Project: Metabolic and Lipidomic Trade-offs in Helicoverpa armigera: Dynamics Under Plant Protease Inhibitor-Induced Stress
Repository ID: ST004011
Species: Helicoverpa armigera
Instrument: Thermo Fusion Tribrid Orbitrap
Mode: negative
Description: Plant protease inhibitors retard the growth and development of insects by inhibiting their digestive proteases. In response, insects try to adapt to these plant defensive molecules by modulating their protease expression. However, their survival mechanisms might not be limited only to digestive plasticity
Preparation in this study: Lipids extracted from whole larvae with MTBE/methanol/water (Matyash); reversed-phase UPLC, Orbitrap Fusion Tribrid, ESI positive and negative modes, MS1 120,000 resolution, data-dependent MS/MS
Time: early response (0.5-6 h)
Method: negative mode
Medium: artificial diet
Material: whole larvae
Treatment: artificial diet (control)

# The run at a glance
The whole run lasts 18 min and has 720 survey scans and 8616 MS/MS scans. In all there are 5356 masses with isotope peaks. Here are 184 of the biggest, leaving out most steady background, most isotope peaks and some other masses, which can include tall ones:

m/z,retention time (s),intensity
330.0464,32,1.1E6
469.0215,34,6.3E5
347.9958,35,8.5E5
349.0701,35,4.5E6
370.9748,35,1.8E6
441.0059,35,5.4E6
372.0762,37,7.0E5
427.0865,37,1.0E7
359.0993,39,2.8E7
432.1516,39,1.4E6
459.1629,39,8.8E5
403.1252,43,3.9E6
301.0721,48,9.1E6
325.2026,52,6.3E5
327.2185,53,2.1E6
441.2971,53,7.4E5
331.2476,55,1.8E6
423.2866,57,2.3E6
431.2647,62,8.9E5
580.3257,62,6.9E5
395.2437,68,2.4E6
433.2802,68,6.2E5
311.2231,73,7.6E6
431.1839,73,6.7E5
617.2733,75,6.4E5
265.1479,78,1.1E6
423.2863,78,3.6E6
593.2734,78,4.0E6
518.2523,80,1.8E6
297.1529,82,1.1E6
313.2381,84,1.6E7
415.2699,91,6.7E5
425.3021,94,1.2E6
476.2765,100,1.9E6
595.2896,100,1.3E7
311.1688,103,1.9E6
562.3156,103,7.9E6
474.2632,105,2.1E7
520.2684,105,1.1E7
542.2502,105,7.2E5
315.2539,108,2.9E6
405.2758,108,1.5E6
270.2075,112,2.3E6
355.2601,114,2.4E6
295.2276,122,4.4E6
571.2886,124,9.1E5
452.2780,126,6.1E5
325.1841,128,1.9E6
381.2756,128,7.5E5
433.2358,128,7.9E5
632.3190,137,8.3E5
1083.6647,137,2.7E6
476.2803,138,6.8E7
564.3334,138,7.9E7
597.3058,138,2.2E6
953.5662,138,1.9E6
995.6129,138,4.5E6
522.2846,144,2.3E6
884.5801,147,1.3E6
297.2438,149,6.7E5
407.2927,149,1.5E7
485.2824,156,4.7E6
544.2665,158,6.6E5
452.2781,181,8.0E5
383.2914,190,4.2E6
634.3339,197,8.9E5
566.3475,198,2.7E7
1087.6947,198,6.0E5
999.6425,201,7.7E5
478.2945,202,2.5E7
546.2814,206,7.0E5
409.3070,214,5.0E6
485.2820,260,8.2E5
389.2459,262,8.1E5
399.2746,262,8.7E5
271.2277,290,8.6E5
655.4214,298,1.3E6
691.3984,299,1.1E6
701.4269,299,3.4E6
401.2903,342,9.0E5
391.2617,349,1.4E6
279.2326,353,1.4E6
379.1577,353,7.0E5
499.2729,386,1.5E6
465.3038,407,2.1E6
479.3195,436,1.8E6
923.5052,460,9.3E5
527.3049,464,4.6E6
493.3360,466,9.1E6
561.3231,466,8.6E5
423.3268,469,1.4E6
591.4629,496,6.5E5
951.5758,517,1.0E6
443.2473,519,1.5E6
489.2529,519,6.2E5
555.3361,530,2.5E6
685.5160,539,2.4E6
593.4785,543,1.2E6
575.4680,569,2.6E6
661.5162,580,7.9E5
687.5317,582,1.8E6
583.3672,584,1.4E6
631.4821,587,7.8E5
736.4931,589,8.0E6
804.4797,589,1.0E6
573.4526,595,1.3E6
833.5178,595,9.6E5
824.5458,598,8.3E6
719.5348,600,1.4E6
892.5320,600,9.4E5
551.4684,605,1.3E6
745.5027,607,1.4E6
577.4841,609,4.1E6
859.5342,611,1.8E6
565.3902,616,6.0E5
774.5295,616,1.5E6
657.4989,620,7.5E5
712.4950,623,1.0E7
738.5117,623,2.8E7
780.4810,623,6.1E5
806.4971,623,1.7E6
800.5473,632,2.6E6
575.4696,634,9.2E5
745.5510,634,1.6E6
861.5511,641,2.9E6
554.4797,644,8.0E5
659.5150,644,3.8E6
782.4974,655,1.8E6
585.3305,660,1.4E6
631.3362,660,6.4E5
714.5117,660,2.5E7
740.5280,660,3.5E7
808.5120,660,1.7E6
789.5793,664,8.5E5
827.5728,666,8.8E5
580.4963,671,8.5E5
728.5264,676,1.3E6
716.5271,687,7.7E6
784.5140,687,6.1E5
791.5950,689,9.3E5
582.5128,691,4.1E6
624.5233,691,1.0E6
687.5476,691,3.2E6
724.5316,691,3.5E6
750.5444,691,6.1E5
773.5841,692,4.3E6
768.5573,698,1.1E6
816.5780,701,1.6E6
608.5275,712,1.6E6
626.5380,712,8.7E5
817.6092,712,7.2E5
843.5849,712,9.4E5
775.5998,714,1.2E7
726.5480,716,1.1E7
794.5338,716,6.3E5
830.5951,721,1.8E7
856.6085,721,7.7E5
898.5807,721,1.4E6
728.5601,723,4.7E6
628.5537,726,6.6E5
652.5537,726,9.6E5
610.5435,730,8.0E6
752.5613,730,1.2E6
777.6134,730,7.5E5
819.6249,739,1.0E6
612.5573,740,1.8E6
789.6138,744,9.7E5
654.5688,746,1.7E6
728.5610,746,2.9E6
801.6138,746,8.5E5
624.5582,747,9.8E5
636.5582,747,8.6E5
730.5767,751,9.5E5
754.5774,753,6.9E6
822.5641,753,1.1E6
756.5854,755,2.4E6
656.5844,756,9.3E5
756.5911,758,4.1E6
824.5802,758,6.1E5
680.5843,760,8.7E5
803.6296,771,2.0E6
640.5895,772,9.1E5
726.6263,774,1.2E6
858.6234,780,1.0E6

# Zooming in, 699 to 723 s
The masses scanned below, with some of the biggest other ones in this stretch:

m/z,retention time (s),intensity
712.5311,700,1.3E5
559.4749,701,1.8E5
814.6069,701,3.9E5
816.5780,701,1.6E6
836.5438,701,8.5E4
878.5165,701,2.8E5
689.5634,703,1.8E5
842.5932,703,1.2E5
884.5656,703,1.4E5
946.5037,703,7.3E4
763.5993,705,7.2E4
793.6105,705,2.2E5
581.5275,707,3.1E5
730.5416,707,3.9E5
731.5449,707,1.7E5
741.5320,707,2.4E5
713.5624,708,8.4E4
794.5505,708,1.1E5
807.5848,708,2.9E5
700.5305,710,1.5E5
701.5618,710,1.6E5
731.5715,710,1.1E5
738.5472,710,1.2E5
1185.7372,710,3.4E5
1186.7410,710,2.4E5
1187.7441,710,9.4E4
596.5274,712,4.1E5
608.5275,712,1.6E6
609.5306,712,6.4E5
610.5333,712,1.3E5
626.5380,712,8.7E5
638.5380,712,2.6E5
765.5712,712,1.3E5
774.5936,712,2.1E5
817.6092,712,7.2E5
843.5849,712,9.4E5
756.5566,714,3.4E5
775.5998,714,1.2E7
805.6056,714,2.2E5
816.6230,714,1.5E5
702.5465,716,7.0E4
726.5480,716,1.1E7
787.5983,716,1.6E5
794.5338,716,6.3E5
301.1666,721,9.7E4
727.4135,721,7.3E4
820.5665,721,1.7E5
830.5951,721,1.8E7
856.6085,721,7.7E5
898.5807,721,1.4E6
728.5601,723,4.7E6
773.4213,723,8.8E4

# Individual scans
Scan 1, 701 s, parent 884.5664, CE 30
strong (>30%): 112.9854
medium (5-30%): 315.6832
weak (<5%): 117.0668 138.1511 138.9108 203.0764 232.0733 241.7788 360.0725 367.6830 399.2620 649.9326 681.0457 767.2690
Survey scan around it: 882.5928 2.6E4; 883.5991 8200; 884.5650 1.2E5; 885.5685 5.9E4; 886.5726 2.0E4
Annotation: Composition C45H84NNaO12P-; not identified further. This ion alone may not settle the call. Confidence 0.95.
Assigned peaks:
  112.9854: C2H2NaO4-

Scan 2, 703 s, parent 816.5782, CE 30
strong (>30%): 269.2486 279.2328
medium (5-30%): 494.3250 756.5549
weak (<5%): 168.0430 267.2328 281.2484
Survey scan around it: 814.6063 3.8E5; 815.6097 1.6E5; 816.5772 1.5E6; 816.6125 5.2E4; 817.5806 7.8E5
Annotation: Fragments are those of a phosphatidylcholine. Mass fits PC 17:0_18:2, C43H82NO8P, as [M+HCOO]-. Chain lengths come from the fragments; sn-positions and double-bond positions are open.
Assigned peaks:
  269.2486: C17H33O2-
  279.2328: C18H31O2-
  494.3250: C24H49NO7P-
  756.5549: C42H79NO8P- (C2H4O2 lost)

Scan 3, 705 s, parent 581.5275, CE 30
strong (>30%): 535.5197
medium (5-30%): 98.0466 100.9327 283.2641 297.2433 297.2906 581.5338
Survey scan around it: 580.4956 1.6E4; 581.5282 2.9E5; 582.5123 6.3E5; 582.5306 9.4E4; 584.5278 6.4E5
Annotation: Ion formula probably C35H69N2O4-. Confidence 0.78.
Assigned peaks:
  283.2641: C18H35O2-
  297.2433: C18H33O3-
  297.2906: C18H37N2O-
  535.5197: C34H67N2O2- (CH2O2 lost)

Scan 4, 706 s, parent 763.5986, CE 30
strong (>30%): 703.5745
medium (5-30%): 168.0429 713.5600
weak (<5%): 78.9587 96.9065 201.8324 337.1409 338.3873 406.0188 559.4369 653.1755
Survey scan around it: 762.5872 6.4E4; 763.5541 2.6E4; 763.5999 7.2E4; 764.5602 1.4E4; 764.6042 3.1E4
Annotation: SM 35:0;O2, C40H83N2O6P, [M+HCOO]-; sphingomyelin by its class-specific fragments.
Assigned peaks:
  168.0429: C4H11NO4P-
  703.5745: C39H80N2O6P- (C2H4O2 lost)
  713.5600: C40H78N2O6P-

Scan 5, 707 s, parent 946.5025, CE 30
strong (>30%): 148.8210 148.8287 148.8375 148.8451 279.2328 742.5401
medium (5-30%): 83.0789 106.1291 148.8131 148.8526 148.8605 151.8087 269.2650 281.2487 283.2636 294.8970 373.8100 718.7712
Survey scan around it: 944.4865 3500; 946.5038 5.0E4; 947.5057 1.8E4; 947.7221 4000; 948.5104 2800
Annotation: Ion formula probably C46H76NO19-. Much of the strong signal is not assigned to this ion.

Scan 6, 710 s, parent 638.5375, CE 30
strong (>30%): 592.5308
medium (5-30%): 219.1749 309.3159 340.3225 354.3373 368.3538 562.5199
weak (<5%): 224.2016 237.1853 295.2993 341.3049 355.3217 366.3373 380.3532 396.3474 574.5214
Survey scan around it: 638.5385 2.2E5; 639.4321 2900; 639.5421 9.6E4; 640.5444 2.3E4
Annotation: Composition C38H72NO6-; not identified further. Confidence 0.90.
Assigned peaks:
  219.1749: C15H23O-
  224.2016: C14H26NO-
  309.3159: C21H41O-
  340.3225: C21H42NO2-
  354.3373: C22H44NO2-
  355.3217: C22H43O3-
  368.3538: C23H46NO2-
  380.3532: C24H46NO2-
  562.5199: C36H68NO3- (C2H4O3 lost)
  592.5308: C37H70NO4- (CH2O2 lost)

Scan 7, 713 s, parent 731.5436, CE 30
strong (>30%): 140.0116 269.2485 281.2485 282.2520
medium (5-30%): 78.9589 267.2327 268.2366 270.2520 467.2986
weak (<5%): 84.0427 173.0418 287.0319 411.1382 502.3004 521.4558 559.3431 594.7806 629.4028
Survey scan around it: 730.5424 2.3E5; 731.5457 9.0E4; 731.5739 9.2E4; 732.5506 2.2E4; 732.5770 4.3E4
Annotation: Composition C40H77NO8P-; not identified further. What was isolated is the M+1 isotope of that ion. Confidence 0.98. The spectrum may be mixed.

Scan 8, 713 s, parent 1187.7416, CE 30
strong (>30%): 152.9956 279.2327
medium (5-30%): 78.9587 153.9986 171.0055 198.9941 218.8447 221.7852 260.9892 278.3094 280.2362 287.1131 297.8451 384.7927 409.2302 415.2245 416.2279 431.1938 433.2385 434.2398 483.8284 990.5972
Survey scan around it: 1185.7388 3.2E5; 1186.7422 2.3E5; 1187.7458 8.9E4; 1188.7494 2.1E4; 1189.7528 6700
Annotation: Ion formula probably C63H111O16P2-. What was isolated is the M+2 isotope of that ion. Confidence 0.72.

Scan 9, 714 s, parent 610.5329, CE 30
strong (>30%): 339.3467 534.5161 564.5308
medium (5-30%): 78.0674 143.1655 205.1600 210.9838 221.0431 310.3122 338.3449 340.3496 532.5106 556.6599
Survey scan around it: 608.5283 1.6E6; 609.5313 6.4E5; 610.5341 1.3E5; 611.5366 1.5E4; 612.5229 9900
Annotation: Ion formula probably C37H70NO5-. What was isolated is the M+2 isotope of that ion.

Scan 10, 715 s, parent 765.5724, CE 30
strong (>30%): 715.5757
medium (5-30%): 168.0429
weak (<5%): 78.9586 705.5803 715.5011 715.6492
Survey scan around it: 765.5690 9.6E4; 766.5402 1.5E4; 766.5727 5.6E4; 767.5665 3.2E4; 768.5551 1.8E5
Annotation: Ion formula probably C41H83ClN2O6P-.

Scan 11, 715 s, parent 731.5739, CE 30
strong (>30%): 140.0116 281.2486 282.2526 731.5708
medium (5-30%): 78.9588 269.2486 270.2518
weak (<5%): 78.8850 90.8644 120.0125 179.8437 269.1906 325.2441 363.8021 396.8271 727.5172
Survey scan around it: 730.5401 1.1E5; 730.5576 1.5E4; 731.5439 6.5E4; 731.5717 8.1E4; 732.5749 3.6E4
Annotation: Tentatively the lipid PE-Cer 38:1;O3 (C40H81N2O7P, [M-H]-). Confidence 0.71.
Assigned peaks:
  78.9588: O3P-
  140.0116: C2H7NO4P-
  269.1906: C19H25O-
  269.2486: C17H33O2-
  281.2486: C18H33O2-
  731.5708: C40H80N2O7P- (precursor)

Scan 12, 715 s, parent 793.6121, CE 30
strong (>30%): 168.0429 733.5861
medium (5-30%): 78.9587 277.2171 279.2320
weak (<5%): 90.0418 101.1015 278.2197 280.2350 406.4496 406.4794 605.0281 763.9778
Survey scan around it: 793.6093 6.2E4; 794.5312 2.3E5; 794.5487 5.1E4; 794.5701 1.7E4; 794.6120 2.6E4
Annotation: Probably SM 36:0;O3, C41H85N2O7P, as [M+HCOO]-. Confidence 0.76.
Assigned peaks:
  78.9587: O3P-
  168.0429: C4H11NO4P-
  277.2171: C18H29O2-
  279.2320: C18H31O2-
  733.5861: C40H82N2O7P- (C2H4O2 lost)

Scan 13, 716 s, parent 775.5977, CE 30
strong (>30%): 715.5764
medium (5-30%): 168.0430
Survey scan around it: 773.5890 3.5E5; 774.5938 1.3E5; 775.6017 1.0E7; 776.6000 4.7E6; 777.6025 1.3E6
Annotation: Elutes with scan 10, and the two masses fit one molecule, C41H83N2O6P, as [M+Cl]- there and [M+HCOO]- here. Lipid SM 36:1;O2 (C41H83N2O6P, [M+HCOO]-); chains and positions are not fixed. Confidence 0.96.
Assigned peaks:
  168.0430: C4H11NO4P-
  715.5764: C40H80N2O6P- (C2H4O2 lost)

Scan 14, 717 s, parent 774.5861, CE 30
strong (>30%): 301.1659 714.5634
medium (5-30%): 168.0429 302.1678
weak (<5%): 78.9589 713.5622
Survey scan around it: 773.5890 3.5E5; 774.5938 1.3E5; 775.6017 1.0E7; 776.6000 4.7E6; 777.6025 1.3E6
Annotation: Tentatively the lipid SM 36:2;O2 (C41H81N2O6P, [M+HCOO]-). What was isolated is the M+1 isotope of that ion. Confidence 0.85.

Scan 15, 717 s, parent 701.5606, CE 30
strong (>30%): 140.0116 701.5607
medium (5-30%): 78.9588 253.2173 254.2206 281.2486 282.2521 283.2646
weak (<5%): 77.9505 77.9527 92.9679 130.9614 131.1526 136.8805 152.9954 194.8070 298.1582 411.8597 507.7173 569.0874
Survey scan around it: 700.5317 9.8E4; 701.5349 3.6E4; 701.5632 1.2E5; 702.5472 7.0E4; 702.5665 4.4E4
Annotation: Tentatively the lipid PE-Cer 37:1;O2 (C39H79N2O6P, [M-H]-). This ion alone may not settle the call. Confidence 0.54.
Assigned peaks:
  78.9588: O3P-
  140.0116: C2H7NO4P-
  152.9954: C3H6O5P-
  253.2173: C16H29O2-
  281.2486: C18H33O2-
  283.2646: C18H35O2-
  701.5607: C39H78N2O6P- (precursor)

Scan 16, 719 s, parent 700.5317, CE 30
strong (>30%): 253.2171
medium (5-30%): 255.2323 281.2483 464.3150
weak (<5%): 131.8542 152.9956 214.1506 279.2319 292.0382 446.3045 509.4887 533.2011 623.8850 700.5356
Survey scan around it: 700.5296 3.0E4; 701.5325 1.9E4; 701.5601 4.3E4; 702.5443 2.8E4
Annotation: C39H75NO7P-; most likely C39H76NO7P as [M-H]-. No structure assigned. Confidence 0.96.
Assigned peaks:
  253.2171: C16H29O2-
  255.2323: C16H31O2-
  281.2483: C18H33O2-
  464.3150: C23H47NO6P-
  700.5356: C39H75NO7P- (precursor)

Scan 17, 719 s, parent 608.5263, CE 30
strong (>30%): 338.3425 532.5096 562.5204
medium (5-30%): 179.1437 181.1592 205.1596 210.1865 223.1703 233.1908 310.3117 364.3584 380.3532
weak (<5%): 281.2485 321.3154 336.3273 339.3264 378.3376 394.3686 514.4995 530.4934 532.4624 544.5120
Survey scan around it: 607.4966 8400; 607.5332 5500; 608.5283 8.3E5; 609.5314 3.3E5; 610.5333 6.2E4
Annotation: Ion formula probably C37H70NO5-. Confidence 0.81.
Assigned peaks:
  179.1437: C12H19O-
  181.1592: C12H21O-
  205.1596: C14H21O-
  210.1865: C13H24NO-
  223.1703: C14H23O2-
  233.1908: C16H25O-
  281.2485: C18H33O2-
  310.3117: C20H40NO-
  338.3425: C22H44NO-
  364.3584: C24H46NO-
  380.3532: C24H46NO2-
  532.5096: C35H66NO2- (C2H4O3 lost)
  562.5204: C36H68NO3- (CH2O2 lost)

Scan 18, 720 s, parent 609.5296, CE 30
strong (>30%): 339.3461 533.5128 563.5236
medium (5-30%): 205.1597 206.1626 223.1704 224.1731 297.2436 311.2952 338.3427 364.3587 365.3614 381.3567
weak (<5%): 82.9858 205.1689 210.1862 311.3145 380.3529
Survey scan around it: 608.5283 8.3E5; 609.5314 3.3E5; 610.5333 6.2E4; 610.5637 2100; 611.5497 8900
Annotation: Ion formula probably C37H70NO5-. What was isolated is the M+1 isotope of that ion.

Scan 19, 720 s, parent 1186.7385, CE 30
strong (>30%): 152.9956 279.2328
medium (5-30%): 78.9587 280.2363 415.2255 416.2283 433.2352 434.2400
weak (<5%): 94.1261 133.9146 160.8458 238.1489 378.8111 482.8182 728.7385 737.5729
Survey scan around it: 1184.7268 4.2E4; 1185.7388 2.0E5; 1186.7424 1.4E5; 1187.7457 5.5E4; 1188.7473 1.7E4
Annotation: Ion formula probably C63H111O16P2-. What was isolated is the M+1 isotope of that ion. Confidence 0.73.

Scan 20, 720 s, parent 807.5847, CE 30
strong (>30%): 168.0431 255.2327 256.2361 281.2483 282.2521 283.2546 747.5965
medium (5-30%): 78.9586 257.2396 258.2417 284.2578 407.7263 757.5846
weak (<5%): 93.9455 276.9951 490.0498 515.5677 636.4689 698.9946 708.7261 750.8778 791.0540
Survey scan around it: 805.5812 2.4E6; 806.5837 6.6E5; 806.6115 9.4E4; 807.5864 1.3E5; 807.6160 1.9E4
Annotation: Ion formula probably C42H84N2O10P-. This ion alone may not settle the call.

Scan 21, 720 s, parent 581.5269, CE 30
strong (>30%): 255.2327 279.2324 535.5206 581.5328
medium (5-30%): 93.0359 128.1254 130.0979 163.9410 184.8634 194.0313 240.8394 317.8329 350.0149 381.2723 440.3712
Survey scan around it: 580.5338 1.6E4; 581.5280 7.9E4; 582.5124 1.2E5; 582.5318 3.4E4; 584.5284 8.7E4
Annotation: Ion formula probably C35H69N2O4-. This scan alone may not settle the call.

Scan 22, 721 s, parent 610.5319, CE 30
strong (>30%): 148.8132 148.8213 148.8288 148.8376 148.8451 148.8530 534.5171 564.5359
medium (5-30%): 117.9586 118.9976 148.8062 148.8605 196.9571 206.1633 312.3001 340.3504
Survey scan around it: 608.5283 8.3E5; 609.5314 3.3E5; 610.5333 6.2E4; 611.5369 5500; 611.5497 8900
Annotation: Reads as inorganic or metal-containing ion. Confidence 0.80.

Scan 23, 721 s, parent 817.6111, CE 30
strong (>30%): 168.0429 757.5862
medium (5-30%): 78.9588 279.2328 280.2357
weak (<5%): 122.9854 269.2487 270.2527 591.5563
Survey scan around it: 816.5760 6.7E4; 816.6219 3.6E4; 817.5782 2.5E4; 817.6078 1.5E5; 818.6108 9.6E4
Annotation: Probably SM 38:2;O3, C43H85N2O7P, as [M+HCOO]-. Confidence 0.80.
Assigned peaks:
  78.9588: O3P-
  168.0429: C4H11NO4P-
  279.2328: C18H31O2-
  757.5862: C42H82N2O7P- (C2H4O2 lost)

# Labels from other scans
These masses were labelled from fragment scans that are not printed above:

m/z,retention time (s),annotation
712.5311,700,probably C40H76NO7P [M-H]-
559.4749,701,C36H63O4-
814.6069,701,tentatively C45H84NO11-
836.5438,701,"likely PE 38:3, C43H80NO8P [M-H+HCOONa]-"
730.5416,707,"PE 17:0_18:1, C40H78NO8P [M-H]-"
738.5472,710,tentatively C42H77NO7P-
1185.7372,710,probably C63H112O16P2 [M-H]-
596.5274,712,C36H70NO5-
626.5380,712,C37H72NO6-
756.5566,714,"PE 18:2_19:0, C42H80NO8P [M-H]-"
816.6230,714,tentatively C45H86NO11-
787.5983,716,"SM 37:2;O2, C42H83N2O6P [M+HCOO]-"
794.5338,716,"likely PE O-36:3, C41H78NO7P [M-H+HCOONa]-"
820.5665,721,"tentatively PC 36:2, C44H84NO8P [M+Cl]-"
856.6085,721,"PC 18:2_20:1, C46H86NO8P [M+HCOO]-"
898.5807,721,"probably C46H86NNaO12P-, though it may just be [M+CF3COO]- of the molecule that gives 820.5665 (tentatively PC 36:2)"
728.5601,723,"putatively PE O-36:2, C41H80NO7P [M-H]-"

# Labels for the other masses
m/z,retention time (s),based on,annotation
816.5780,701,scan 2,"PC 17:0_18:2, C43H82NO8P [M+HCOO]-"
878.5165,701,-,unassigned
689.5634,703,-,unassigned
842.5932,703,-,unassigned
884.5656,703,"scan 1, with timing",probably [M+HCOO+HCOONa]- of the molecule that gives 816.5780 (PC 17:0_18:2)
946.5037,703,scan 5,tentatively C46H76NO19- (the spectrum may be mixed)
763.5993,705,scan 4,"SM 35:0;O2, C40H83N2O6P [M+HCOO]-"
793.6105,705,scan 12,"likely SM 36:0;O3, C41H85N2O7P [M+HCOO]-"
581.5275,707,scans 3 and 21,tentatively C35H69N2O4-
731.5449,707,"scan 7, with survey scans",probably an isotope peak of 730.5416
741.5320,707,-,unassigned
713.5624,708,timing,probably an in-source fragment of the molecule that gives 763.5993 (SM 35:0;O2)
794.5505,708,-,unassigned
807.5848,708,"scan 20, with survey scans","probably an isotope peak of 804.5787, and not the ion that its scan alone suggests"
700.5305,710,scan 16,probably C39H76NO7P [M-H]-
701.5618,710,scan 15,"tentatively PE-Cer 37:1;O2, C39H79N2O6P [M-H]-"
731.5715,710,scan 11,"tentatively PE-Cer 38:1;O3, C40H81N2O7P [M-H]-"
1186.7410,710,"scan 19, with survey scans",probably an isotope peak of 1185.7372
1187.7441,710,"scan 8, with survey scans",probably an isotope peak of 1185.7372
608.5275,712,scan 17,tentatively C37H70NO5-
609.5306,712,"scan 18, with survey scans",probably an isotope peak of 608.5275
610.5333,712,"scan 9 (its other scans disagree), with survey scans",probably an isotope peak of 608.5275
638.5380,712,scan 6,C38H72NO6-
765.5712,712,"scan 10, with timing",probably [M+Cl]- of the molecule that gives 775.5998 (SM 36:1;O2)
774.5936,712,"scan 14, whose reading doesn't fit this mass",unassigned
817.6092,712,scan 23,"likely SM 38:2;O3, C43H85N2O7P [M+HCOO]-"
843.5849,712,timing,probably [M+HCOO+HCOONa]- of the molecule that gives 775.5998 (SM 36:1;O2)
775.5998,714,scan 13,"SM 36:1;O2, C41H83N2O6P [M+HCOO]-"
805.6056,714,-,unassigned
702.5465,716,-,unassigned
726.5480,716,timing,probably [M-H]- of the molecule that gives 794.5338 (likely PE O-36:3)
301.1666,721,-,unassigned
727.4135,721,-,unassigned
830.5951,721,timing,probably [M+HCOO]- of the molecule that gives 820.5665 (tentatively PC 36:2)
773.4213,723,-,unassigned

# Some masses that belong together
- At 701 s, 2 masses probably come from one molecule, PC 17:0_18:2 (C43H82NO8P): 816.5780 [M+HCOO]- and 884.5656 [M+HCOO+HCOONa]-.
- At 705 s, 2 masses probably come from one molecule, SM 35:0;O2 (C40H83N2O6P): 763.5993 [M+HCOO]- and 713.5624 fragment.
- At 714 s, 3 masses probably come from one molecule, SM 36:1;O2 (C41H83N2O6P): 775.5998 [M+HCOO]-, 765.5712 [M+Cl]- and 843.5849 [M+HCOO+HCOONa]-.
- At 716 s, 2 masses probably come from one molecule, likely PE O-36:3 (C41H78NO7P): 794.5338 [M-H+HCOONa]- and 726.5480 [M-H]-.
- At 721 s, 2 masses probably come from one molecule, tentatively PC 36:2 (C44H84NO8P): 820.5665 [M+Cl]- and 830.5951 [M+HCOO]-.